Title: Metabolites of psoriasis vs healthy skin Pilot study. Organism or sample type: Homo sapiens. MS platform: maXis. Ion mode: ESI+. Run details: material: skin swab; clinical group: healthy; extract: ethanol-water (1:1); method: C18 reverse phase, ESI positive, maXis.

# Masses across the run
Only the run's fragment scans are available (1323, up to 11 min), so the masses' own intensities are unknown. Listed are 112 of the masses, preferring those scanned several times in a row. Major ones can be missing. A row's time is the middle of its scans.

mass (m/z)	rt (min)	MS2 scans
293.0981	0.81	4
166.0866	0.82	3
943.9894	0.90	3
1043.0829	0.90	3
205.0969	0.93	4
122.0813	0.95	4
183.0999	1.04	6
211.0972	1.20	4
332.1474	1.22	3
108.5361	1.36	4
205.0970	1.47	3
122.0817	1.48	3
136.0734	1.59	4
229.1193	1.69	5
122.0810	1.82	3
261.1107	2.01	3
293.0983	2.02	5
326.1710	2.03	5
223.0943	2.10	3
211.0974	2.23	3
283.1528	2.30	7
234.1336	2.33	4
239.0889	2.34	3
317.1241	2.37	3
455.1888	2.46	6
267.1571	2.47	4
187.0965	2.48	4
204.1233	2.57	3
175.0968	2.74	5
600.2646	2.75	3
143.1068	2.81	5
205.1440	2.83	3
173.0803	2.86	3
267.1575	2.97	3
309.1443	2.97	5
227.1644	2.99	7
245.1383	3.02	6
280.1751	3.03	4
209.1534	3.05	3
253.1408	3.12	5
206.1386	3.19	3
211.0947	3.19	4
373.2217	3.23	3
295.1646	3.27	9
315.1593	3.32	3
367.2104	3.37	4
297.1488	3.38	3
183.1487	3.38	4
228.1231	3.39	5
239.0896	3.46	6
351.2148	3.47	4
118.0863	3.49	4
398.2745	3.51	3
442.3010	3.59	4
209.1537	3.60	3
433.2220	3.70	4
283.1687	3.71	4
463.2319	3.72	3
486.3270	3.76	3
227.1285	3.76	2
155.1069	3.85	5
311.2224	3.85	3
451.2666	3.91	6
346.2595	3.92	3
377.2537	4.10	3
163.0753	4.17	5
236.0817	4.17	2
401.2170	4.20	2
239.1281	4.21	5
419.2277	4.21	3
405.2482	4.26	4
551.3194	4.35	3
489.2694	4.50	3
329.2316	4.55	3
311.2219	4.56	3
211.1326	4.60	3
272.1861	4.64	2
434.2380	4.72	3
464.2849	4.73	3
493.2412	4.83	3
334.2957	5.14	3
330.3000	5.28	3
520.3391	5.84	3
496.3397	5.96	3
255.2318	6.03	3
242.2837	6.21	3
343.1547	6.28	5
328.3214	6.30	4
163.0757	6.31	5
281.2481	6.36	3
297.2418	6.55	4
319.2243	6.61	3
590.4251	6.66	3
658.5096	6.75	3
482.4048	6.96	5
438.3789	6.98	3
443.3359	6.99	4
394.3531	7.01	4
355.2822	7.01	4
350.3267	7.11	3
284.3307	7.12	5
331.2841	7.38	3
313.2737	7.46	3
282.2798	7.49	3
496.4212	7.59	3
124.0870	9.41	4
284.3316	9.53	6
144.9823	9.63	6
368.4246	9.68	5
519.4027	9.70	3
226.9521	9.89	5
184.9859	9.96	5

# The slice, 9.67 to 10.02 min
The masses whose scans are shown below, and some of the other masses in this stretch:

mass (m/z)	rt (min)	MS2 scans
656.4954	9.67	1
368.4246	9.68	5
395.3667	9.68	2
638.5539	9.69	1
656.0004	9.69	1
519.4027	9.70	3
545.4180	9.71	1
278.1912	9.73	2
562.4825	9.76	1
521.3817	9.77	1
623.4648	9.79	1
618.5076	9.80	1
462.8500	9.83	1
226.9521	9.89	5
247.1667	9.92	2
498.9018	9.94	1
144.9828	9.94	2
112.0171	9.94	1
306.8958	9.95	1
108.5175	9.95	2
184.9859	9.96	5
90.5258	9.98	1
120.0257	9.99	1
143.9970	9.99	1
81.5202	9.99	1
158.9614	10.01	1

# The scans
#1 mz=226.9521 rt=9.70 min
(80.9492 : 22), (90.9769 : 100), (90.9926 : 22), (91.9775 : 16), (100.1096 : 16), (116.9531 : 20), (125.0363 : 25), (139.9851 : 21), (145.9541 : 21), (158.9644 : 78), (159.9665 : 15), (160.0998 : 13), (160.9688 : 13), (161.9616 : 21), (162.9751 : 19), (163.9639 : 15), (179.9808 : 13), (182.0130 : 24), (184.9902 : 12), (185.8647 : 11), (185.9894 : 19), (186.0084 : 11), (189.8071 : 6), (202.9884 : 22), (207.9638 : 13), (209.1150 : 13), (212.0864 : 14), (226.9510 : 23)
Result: Likely salt cluster ion.

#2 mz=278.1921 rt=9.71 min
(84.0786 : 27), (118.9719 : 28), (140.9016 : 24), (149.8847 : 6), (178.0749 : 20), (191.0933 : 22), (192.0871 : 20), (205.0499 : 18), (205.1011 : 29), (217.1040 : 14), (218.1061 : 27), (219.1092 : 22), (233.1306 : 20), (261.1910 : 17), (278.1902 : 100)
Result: Tentative composition C20H24N+. This scan alone may not settle the call. Much of the strong signal is not assigned to this ion.

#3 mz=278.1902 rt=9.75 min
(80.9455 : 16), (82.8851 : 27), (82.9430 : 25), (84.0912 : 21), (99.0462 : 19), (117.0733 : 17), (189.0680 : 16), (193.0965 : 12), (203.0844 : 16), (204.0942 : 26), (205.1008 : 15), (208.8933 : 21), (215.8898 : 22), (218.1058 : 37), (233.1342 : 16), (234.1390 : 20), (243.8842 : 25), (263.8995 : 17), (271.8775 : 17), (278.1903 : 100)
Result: Ion formula C20H24N+; adduct and structure open. This scan alone may not settle the call. Much of the strong signal is not assigned to this ion.

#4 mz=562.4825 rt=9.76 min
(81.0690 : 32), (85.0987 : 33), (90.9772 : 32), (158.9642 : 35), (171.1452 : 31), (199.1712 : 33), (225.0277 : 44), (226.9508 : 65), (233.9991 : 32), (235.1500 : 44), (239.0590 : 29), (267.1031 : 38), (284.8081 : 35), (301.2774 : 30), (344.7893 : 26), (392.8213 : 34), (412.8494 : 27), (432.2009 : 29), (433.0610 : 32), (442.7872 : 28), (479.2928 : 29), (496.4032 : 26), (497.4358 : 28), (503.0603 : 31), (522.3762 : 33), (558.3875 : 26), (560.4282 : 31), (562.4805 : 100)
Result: Tentative composition C33H65NNaO4+. Another ion of the same compound would help confirm this. Much of the strong signal is not assigned to this ion.

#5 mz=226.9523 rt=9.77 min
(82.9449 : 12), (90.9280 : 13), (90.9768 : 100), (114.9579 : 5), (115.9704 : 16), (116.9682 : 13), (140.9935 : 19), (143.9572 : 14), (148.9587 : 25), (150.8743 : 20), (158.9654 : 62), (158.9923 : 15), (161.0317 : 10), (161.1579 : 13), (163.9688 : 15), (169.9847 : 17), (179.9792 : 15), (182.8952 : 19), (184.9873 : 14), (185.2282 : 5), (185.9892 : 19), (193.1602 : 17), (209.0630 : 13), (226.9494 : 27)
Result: Likely salt cluster ion.

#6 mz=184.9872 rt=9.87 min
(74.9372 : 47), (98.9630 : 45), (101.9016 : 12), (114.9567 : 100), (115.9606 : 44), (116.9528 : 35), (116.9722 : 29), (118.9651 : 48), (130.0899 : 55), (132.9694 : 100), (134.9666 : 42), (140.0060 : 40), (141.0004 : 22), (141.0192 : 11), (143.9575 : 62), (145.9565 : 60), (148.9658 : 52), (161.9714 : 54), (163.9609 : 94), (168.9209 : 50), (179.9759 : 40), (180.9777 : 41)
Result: Likely inorganic or metal-containing ion.

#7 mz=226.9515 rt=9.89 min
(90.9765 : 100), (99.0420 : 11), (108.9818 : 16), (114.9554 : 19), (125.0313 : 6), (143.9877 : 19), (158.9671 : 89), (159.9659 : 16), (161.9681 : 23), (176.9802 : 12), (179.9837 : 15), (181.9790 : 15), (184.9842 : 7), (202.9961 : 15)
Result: Likely salt cluster ion.

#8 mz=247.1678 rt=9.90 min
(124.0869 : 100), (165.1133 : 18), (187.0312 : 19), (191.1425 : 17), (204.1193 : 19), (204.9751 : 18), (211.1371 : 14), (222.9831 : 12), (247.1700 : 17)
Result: Tentative composition C12H19N6+. This scan alone may not settle the call.
Annotated peaks: 124.0869 = C6H10N3+ | 165.1133 = C8H13N4+ | 191.1425 = C11H17N3+•

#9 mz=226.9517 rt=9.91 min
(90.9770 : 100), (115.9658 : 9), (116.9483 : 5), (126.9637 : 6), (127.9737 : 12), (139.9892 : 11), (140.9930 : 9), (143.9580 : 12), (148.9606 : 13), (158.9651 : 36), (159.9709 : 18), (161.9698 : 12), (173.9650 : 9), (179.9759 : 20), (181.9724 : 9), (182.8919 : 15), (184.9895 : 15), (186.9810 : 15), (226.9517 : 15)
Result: Likely salt cluster ion.

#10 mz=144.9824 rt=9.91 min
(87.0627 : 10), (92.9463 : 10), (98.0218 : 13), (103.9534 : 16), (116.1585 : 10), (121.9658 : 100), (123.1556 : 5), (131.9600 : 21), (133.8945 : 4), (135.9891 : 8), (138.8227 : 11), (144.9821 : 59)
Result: Likely iron adduct ion: FeC3H7NO2+.

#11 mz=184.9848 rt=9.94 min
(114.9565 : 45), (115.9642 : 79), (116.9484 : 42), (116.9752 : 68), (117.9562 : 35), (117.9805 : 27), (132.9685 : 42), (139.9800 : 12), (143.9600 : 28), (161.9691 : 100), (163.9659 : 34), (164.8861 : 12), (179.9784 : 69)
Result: Likely inorganic or metal-containing ion.

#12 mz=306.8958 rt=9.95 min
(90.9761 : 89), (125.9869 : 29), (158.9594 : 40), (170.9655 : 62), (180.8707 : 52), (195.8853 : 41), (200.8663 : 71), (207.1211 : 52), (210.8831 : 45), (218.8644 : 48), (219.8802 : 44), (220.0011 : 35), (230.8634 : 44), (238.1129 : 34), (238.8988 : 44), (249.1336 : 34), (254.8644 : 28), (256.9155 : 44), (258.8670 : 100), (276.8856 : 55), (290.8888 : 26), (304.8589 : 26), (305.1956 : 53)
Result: Likely inorganic or metal-containing ion.

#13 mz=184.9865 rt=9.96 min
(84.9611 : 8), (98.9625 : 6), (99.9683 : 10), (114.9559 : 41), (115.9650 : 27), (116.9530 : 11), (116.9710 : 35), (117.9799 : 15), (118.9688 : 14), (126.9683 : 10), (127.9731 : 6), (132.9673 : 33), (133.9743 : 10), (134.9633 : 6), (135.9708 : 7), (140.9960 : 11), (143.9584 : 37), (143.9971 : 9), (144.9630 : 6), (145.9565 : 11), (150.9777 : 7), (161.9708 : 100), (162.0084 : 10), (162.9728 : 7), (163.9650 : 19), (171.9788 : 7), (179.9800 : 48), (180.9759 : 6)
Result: Likely inorganic or metal-containing ion.

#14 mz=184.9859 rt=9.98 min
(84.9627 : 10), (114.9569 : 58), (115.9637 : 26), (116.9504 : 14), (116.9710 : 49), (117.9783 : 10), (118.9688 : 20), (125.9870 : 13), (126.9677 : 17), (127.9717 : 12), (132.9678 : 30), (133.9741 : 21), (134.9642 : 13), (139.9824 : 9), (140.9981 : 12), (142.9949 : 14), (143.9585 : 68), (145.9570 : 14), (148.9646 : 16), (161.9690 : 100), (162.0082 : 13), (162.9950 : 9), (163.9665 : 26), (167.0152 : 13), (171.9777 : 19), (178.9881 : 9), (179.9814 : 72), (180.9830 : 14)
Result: Likely inorganic or metal-containing ion.

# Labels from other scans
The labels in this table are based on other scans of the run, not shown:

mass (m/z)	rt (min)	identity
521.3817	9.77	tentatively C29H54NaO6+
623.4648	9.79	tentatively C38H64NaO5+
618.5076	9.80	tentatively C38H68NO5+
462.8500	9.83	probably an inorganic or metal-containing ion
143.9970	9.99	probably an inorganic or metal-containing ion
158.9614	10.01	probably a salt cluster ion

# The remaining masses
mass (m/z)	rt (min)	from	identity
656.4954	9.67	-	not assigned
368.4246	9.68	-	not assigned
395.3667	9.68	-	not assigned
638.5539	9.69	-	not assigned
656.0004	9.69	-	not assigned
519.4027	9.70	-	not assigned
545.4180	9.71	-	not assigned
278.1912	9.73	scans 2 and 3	tentatively C20H24N+ (the spectrum may be mixed)
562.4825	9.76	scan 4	tentatively C33H65NNaO4+ (the spectrum may be mixed)
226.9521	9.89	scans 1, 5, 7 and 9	probably a salt cluster ion
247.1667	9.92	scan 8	tentatively C12H19N6+
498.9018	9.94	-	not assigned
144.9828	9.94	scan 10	probably an iron adduct ion
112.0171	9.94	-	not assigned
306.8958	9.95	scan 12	probably an inorganic or metal-containing ion
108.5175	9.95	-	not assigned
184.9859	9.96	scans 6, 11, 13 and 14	probably an inorganic or metal-containing ion
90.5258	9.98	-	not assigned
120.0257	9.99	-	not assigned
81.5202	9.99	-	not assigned